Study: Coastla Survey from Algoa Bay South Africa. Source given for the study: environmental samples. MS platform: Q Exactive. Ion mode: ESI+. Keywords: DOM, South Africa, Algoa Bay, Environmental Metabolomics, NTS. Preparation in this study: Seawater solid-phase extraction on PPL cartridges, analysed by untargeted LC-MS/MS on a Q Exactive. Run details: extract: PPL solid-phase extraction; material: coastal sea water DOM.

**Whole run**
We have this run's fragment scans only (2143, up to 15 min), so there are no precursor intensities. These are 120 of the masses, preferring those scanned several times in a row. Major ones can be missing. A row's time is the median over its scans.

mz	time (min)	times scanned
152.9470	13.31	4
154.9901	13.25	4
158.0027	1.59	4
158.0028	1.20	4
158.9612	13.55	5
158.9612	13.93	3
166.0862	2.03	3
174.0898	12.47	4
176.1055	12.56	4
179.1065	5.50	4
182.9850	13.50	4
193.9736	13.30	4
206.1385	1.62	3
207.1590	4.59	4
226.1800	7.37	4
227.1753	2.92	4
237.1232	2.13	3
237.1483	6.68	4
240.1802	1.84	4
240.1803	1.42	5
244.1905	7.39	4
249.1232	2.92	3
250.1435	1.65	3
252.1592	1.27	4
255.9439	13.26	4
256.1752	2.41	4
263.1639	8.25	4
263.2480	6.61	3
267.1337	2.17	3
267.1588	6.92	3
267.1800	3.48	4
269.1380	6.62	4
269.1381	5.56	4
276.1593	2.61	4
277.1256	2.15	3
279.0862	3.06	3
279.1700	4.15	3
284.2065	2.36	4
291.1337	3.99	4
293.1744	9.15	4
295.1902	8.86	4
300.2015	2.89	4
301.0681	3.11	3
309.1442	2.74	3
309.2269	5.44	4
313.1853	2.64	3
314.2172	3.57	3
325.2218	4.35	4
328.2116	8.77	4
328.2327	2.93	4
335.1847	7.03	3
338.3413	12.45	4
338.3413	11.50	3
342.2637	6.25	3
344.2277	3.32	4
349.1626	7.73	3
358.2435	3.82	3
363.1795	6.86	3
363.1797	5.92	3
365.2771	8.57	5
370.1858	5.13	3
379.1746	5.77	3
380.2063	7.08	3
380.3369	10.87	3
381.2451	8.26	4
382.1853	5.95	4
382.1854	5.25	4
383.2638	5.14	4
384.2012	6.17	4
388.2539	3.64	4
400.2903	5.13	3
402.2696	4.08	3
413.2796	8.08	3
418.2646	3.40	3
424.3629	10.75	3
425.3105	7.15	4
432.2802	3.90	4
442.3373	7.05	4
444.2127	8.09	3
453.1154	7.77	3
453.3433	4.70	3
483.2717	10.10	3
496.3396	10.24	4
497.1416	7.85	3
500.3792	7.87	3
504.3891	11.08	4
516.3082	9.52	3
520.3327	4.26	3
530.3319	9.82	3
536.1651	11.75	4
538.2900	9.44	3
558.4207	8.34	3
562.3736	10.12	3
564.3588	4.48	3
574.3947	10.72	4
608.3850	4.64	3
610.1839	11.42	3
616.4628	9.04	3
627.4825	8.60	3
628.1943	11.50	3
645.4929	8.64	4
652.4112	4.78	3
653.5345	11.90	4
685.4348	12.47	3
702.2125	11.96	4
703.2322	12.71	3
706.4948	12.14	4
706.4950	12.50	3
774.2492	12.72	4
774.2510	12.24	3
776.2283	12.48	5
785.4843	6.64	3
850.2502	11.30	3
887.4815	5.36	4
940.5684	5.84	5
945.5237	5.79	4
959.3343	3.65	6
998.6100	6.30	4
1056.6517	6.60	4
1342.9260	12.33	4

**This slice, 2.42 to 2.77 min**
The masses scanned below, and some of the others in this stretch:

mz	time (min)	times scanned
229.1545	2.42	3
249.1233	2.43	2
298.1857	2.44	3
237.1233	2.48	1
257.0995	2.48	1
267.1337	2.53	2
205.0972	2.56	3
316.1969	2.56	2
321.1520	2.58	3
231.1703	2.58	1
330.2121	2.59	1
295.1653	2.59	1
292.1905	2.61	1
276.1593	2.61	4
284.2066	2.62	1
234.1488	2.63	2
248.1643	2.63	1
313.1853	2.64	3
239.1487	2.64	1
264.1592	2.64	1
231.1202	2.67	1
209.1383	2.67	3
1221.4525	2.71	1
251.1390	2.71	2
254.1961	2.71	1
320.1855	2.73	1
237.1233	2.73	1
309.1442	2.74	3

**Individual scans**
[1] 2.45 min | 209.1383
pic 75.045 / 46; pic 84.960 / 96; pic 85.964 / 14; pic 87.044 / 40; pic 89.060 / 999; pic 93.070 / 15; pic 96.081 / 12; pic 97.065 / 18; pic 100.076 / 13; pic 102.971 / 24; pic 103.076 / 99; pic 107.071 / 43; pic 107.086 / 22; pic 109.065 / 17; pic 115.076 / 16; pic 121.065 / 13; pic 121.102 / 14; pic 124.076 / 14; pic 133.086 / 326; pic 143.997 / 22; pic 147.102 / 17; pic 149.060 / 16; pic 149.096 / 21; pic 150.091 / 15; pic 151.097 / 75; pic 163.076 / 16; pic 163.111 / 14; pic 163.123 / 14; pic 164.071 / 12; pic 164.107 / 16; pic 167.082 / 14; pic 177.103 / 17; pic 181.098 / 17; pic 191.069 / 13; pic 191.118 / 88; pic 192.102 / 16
Likely formula C9H20O5 ([M+H]+, ion C9H21O5+). Likely class: Organooxygen compounds.
Fragment ions:
- 75.045: C3H7O2+ loss of C6H14O3
- 87.044: C4H7O2+
- 89.060: C4H9O2+ loss of C5H12O3
- 103.076: C5H11O2+ loss of C4H10O3
- 107.071: C4H11O3+ loss of C5H10O2
- 133.086: C6H13O3+ loss of C3H8O2
- 151.097: C6H15O4+ loss of C3H6O

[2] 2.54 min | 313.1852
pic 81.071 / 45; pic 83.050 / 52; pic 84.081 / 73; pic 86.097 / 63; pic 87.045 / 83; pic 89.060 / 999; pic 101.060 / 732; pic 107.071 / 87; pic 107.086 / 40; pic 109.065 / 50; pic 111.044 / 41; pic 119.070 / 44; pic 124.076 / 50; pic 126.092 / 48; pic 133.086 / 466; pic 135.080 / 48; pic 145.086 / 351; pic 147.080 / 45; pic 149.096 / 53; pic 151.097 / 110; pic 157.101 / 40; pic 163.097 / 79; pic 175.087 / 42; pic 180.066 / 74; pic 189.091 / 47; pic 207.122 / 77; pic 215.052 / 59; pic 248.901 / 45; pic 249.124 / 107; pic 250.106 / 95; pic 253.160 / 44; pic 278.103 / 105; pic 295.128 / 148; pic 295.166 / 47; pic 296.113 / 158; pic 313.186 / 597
Likely formula C13H28O8 ([M+H]+, ion C13H29O8+).
Fragment ions:
- 81.071: C6H9+
- 83.050: C5H7O+
- 87.045: C4H7O2+
- 89.060: C4H9O2+
- 101.060: C5H9O2+
- 107.071: C4H11O3+
- 107.086: C8H11+
- 109.065: C7H9O+
- 111.044: C6H7O2+
- 119.070: C5H11O3+ loss of C8H18O5
- 133.086: C6H13O3+ loss of C7H16O5
- 145.086: C7H13O3+
- 147.080: C10H11O+
- 149.096: C10H13O+
- 151.097: C6H15O4+ loss of C7H14O4
- 157.101: C12H13+
- 163.097: C7H15O4+ loss of C6H14O4
- 313.186: C13H29O8+ (precursor)

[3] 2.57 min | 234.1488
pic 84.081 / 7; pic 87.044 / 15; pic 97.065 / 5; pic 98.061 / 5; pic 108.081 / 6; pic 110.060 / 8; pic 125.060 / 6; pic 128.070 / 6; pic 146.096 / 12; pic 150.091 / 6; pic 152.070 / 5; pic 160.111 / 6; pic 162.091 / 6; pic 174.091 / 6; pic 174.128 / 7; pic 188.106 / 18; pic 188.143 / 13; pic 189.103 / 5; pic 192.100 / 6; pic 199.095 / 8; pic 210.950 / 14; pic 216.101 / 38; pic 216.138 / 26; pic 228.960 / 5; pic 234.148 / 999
The ion is C14H20NO2+.
Fragment ions:
- 84.081: C5H10N+ loss of C9H10O2
- 87.044: C4H7O2+ loss of C10H13N
- 97.065: C6H9O+ loss of C8H11NO
- 98.061: C5H8NO+ loss of C9H12O
- 108.081: C7H10N+ loss of C7H10O2
- 110.060: C6H8NO+ loss of C8H12O
- 125.060: C7H9O2+ loss of C7H11N
- 128.070: C6H10NO2+ loss of C8H10
- 146.096: C10H12N+ loss of C4H8O2
- 152.070: C8H10NO2+ loss of C6H10
- 174.128: C12H16N+ loss of C2H4O2
- 188.143: C13H18N+ loss of CH2O2
- 216.138: C14H18NO+ loss of H2O
- 234.148: C14H20NO2+ (precursor)

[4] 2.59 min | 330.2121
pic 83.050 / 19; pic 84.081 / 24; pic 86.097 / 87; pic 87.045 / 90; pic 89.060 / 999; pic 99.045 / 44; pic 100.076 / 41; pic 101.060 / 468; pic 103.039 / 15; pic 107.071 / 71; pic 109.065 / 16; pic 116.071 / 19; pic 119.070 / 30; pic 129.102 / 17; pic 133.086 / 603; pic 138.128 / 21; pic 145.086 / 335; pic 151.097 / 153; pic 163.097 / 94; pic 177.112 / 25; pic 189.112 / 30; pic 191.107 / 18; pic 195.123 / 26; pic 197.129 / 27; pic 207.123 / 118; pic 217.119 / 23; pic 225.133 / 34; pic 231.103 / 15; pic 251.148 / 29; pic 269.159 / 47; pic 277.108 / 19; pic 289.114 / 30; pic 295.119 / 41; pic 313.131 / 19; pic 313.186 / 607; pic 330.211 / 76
Elutes with scan 2, and the two masses fit one molecule, C13H28O8, as [M+H]+ there and [M+NH4]+ here. The ion is then C13H32NO8+.
Fragment ions:
- 87.045: C4H7O2+
- 89.060: C4H9O2+
- 99.045: C5H7O2+
- 101.060: C5H9O2+
- 107.071: C4H11O3+
- 133.086: C6H13O3+
- 145.086: C7H13O3+
- 151.097: C6H15O4+ loss of C7H17NO4
- 163.097: C7H15O4+
- 313.186: C13H29O8+ loss of NH3
- 330.211: C13H32NO8+ (precursor)
Chance of each structure for C13H28O8 [M+NH4]+:
- 0.07 OCCOCCOCCOCC(O)COCCOCCO (in silico)
- 0.04 OCCOCCOCCOCCOCC(O)COCCO (in silico)
- 0.03 pentaerythritol ethoxylate (3/4 EO/OH), OCCOCC(COCCO)(COCCO)COCCO
- 0.86 not listed

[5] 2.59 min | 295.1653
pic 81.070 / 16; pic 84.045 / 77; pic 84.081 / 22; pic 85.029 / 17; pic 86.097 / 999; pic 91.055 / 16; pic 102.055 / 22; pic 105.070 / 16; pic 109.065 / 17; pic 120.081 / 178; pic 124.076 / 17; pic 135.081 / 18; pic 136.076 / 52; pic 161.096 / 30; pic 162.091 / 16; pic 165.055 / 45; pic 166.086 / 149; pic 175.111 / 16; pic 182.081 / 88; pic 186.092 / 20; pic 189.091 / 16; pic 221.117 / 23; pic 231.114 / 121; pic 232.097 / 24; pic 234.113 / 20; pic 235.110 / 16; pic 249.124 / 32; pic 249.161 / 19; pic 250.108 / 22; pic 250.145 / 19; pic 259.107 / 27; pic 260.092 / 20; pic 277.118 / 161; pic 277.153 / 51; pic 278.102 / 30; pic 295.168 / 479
[M+H]+ of C15H22N2O4; a weak lead is H-Leu-Tyr-OH, CC(C)CC(N)C(=O)NC(Cc1ccc(O)cc1)C(=O)O or something close to it.
Fragment ions:
- 84.045: C4H6NO+
- 86.097: C5H12N+
- 120.081: C8H10N+ loss of C7H13NO4
- 136.076: C8H10NO+ loss of C7H13NO3
- 165.055: C9H9O3+ loss of C6H14N2O
- 166.086: C9H12NO2+ loss of C6H11NO2
- 182.081: C9H12NO3+ loss of C6H11NO
- 231.114: C13H15N2O2+
- 295.168: C15H23N2O4+ (precursor)

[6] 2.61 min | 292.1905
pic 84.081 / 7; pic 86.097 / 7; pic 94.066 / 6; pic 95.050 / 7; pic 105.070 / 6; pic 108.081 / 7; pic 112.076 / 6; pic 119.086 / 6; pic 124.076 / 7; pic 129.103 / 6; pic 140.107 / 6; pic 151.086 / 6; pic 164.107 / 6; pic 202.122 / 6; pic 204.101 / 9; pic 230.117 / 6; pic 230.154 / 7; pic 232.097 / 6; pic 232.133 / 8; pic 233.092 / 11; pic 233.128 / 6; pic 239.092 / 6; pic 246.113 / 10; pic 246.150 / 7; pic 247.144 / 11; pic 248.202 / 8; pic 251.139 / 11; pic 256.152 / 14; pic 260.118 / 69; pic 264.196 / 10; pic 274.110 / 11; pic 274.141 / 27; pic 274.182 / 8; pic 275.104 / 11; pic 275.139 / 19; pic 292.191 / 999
Best ion formula, uncertain: C17H26NO3+.

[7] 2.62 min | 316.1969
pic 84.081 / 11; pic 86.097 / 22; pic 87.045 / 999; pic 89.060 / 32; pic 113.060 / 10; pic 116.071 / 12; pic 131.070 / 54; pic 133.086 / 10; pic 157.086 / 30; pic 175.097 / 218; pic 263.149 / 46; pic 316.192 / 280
Best ion formula, uncertain: C12H30NO8+.
Fragment ions:
- 87.045: C4H7O2+
- 131.070: C6H11O3+
- 263.149: C12H23O6+ loss of 2 H2O + NH3

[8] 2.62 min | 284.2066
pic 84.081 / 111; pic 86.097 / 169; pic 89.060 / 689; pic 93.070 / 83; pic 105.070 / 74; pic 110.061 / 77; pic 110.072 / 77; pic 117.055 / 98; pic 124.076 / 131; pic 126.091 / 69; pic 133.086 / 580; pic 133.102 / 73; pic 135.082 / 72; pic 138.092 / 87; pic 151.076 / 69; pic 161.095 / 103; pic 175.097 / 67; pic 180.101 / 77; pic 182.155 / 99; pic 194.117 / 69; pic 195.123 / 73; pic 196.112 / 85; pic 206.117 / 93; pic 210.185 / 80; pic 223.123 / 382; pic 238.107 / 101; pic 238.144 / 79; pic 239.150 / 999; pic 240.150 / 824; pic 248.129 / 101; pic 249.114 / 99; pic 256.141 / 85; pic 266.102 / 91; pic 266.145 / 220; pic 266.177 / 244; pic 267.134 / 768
The ion is C12H30NO6+. This scan alone may not settle the call.

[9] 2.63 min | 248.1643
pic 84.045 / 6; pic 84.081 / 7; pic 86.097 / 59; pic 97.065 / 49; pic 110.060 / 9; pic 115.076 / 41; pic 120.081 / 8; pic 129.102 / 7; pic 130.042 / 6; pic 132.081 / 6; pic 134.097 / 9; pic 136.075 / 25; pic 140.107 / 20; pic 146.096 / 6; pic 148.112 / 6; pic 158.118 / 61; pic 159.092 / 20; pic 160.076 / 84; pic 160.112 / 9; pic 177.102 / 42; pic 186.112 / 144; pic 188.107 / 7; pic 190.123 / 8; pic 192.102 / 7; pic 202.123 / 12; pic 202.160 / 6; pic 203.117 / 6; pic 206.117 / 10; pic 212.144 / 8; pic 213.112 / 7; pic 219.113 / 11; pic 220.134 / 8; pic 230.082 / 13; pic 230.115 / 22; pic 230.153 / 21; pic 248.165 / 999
The ion is C15H22NO2+.
Fragment ions:
- 84.045: C4H6NO+ loss of C11H16O
- 84.081: C5H10N+ loss of C10H12O2
- 86.097: C5H12N+ loss of C10H10O2
- 97.065: C6H9O+ loss of C9H13NO
- 110.060: C6H8NO+ loss of C9H14O
- 115.076: C6H11O2+ loss of C9H11N
- 120.081: C8H10N+ loss of C7H12O2
- 132.081: C9H10N+ loss of C6H12O2
- 134.097: C9H12N+ loss of C6H10O2
- 136.075: C8H10NO+ loss of C7H12O
- 140.107: C8H14NO+ loss of C7H8O
- 146.096: C10H12N+ loss of C5H10O2
- 158.118: C8H16NO2+ loss of C7H6
- 160.076: C10H10NO+ loss of C5H12O
- 160.112: C11H14N+ loss of C4H8O2
- 188.107: C12H14NO+ loss of C3H8O
- 190.123: C12H16NO+ loss of C3H6O
- 192.102: C11H14NO2+ loss of C4H8
- 202.123: C13H16NO+ loss of C2H6O
- 202.160: C14H20N+ loss of CH2O2
- 206.117: C12H16NO2+ loss of C3H6
- 212.144: C15H18N+ loss of 2 H2O
- 220.134: C13H18NO2+ loss of C2H4
- 248.165: C15H22NO2+ (precursor)
Chance of each structure for C15H21NO2 [M+H]+:
- 0.07 Ciclafrine, Oc1cccc(C2CNC3(CCCCCC3)O2)c1
- 0.03 Cc1cc(=O)c(N)cc2c1CC(C(C)(C)O)CC2
- 0.90 not listed

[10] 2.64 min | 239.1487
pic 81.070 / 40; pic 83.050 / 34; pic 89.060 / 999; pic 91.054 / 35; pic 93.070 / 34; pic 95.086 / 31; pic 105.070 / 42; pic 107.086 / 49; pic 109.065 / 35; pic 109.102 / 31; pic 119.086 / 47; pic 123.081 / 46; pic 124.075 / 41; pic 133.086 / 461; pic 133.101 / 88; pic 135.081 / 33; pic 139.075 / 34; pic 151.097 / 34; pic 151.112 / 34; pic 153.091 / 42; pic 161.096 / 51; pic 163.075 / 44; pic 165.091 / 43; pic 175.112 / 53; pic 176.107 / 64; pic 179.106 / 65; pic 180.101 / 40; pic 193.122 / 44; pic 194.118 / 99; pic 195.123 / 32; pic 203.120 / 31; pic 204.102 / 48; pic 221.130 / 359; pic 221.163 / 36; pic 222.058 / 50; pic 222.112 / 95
Fragments with one fitting formula: 133.086 C6H13O3+, 89.060 C4H9O2+. Possible markers: 133.086 (polyethylene glycol unit), 89.060 (polyethylene glycol unit). No formula scored well. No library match.

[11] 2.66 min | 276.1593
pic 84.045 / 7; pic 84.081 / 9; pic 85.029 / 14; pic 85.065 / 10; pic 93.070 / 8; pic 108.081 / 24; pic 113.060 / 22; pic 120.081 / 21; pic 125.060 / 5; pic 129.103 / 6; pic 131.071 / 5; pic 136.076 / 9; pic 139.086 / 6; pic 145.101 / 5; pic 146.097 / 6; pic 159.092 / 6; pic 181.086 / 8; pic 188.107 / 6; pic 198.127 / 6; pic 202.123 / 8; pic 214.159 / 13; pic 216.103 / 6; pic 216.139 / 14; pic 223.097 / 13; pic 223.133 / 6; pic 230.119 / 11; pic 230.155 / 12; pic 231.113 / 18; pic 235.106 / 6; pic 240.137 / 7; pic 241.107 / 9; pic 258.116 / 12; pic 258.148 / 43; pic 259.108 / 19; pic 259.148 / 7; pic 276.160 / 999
The ion is C16H22NO3+.
Fragment ions:
- 84.045: C4H6NO+ loss of C12H16O2
- 84.081: C5H10N+ loss of C11H12O3
- 85.029: C4H5O2+ loss of C12H17NO
- 85.065: C5H9O+ loss of C11H13NO2
- 93.070: C7H9+ loss of C9H13NO3
- 108.081: C7H10N+ loss of C9H12O3
- 113.060: C6H9O2+ loss of C10H13NO
- 120.081: C8H10N+ loss of C8H12O3
- 125.060: C7H9O2+ loss of C9H13NO
- 131.071: C6H11O3+ loss of C10H11N
- 136.076: C8H10NO+ loss of C8H12O2
- 145.101: C11H13+ loss of C5H9NO3
- 146.097: C10H12N+ loss of C6H10O3
- 181.086: C10H13O3+ loss of C6H9N
- 188.107: C12H14NO+ loss of C4H8O2
- 198.127: C14H16N+ loss of C2H6O3
- 202.123: C13H16NO+ loss of C3H6O2
- 214.159: C15H20N+ loss of CH2O3
- 216.103: C13H14NO2+ loss of C3H8O
- 216.139: C14H18NO+ loss of C2H4O2
- 223.133: C13H19O3+ loss of C3H3N
- 230.119: C14H16NO2+ loss of C2H6O
- 230.155: C15H20NO+ loss of CH2O2
- 276.160: C16H22NO3+ (precursor)
Chance of each structure for C16H21NO3 [M+H]+:
- 0.11 Annotine, CC12CC34C5CCCN3CC=CC4(O)C1CC5OC2=O
- 0.06 O=C1CC2=C(CCCN3CCC4=CCC(O)CC423)CO1
- 0.05 Annotinine, CC1CC23C4CCCN2CC2OC2C13C1CC4OC1=O
- 0.05 CCCC12C3CCCN1C=CC(=O)C2C1CC3OC1=O
- 0.73 not listed

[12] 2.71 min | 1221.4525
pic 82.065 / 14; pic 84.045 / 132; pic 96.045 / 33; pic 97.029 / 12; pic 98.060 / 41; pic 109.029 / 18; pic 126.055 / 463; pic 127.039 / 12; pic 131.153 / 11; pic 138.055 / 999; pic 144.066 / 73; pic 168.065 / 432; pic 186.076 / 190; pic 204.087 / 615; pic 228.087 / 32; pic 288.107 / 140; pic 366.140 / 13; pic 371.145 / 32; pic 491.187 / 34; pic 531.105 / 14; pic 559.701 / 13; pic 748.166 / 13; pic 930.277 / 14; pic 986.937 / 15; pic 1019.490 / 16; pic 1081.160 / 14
Fragments with one fitting formula: 144.066 C6H10NO3+, 138.055 C7H8NO2+, 126.055 C6H8NO2+, 84.045 C4H6NO+. No formula scored well. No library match.

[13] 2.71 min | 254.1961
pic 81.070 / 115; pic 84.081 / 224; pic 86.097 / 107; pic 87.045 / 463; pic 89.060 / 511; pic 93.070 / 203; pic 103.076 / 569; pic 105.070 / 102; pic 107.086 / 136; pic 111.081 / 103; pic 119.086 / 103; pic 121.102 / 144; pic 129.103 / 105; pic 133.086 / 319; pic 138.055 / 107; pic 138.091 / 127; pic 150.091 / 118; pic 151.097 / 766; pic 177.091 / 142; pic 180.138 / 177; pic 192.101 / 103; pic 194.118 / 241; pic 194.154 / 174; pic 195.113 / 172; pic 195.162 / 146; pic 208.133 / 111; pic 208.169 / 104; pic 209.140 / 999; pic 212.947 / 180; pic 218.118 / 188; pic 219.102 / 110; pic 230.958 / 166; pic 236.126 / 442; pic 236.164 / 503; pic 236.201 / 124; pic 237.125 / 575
Best ion formula, uncertain: C11H28NO5+. This scan alone may not settle the call.

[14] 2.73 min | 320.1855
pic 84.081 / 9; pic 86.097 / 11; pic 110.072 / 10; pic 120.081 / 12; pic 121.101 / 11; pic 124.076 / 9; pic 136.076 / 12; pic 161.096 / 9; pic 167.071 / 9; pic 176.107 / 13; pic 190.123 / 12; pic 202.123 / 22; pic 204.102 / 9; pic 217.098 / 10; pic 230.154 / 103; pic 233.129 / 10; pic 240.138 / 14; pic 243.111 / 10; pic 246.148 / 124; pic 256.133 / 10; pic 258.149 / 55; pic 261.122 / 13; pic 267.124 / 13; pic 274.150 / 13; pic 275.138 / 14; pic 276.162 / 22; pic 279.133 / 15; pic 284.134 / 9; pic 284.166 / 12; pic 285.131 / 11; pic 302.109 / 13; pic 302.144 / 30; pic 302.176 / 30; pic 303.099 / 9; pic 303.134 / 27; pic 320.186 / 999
The ion is C18H26NO4+.

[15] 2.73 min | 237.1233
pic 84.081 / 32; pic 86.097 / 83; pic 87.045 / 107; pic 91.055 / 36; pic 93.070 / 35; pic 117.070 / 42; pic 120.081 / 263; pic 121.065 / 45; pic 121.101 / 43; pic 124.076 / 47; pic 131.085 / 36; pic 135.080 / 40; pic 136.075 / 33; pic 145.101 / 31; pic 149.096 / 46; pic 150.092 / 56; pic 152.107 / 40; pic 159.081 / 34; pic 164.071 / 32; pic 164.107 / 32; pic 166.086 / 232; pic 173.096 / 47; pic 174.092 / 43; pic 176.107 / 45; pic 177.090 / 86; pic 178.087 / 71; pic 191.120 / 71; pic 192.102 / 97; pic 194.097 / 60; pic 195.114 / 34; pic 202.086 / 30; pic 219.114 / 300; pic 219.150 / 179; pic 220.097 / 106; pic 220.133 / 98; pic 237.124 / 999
Likely formula C12H16N2O3 ([M+H]+, ion C12H17N2O3+).
Fragment ions:
- 84.081: C5H10N+ loss of C7H7NO3
- 86.097: C5H12N+ loss of C7H5NO3
- 87.045: C4H7O2+ loss of C8H10N2O
- 91.055: C7H7+ loss of C5H10N2O3
- 93.070: C7H9+ loss of C5H8N2O3
- 117.070: C9H9+ loss of C3H8N2O3
- 120.081: C8H10N+ loss of C4H7NO3
- 121.065: C8H9O+ loss of C4H8N2O2
- 121.101: C9H13+ loss of C3H4N2O3
- 124.076: C7H10NO+ loss of C5H7NO2
- 131.085: C10H11+ loss of C2H6N2O3
- 135.080: C9H11O+ loss of C3H6N2O2
- 136.075: C8H10NO+ loss of C4H7NO2
- 145.101: C11H13+ loss of CH4N2O3
- 149.096: C10H13O+ loss of C2H4N2O2
- 150.092: C9H12NO+ loss of C3H5NO2
- 152.107: C9H14NO+ loss of C3H3NO2
- 159.081: C11H11O+ loss of CH6N2O2
- 164.071: C9H10NO2+ loss of C3H7NO
- 164.107: C10H14NO+ loss of C2H3NO2
- 166.086: C9H12NO2+ loss of C3H5NO
- 174.092: C11H12NO+ loss of CH5NO2
- 176.107: C11H14NO+ loss of CH3NO2
- 178.087: C10H12NO2+ loss of C2H5NO
- 192.102: C11H14NO2+ loss of CH3NO
- 195.114: C10H15N2O2+ loss of C2H2O
- 219.114: C12H15N2O2+ loss of H2O
- 220.097: C12H14NO3+ loss of NH3
- 237.124: C12H17N2O3+ (precursor)
Chance of each structure for C12H16N2O3 [M+H]+:
- 0.19 beta-Ala-Phe, NCCC(=O)NC(Cc1ccccc1)C(=O)O
- 0.19 Ala-phe, CC(N)C(=O)NC(Cc1ccccc1)C(=O)O
- 0.62 not listed

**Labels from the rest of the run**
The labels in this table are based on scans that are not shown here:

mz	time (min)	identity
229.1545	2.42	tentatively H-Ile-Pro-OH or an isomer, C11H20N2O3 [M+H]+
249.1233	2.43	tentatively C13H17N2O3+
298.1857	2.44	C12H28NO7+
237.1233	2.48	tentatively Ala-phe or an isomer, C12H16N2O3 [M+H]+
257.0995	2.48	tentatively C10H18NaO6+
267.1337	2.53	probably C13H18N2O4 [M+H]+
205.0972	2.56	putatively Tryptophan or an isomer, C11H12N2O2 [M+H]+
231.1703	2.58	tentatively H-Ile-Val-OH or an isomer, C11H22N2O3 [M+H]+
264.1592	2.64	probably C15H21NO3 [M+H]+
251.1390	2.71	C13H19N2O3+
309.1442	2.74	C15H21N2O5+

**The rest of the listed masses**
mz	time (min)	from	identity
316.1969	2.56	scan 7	tentatively C12H30NO8+
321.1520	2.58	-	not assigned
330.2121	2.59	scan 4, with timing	probably [M+NH4]+ of the molecule that gives 313.1853 (C13H28O8)
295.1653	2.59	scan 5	tentatively H-Leu-Tyr-OH or an isomer, C15H22N2O4 [M+H]+
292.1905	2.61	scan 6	tentatively C17H26NO3+
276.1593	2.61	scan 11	C16H22NO3+
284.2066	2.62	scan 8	probably C12H30NO6+, in a PEG-type series, so probably a contaminant
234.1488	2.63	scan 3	C14H20NO2+
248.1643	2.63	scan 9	C15H22NO2+
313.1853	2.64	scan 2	probably C13H28O8 [M+H]+
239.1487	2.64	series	likely an ethoxylated polymer, in a series with steps of C2H4O
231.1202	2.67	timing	probably [M+Na]+ of the molecule that gives 209.1383 (C9H20O5)
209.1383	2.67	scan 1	probably C9H20O5 [M+H]+
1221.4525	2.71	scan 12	not assigned
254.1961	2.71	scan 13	tentatively C11H28NO5+
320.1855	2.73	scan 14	probably C18H26NO4+
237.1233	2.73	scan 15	probably C12H16N2O3 [M+H]+

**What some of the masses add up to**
- At 2.64 min, 2 masses probably come from one molecule, C13H28O8: 313.1853 [M+H]+ and 330.2121 [M+NH4]+.
- At 2.67 min, 2 masses probably come from one molecule, C9H20O5: 209.1383 [M+H]+ and 231.1202 [M+Na]+.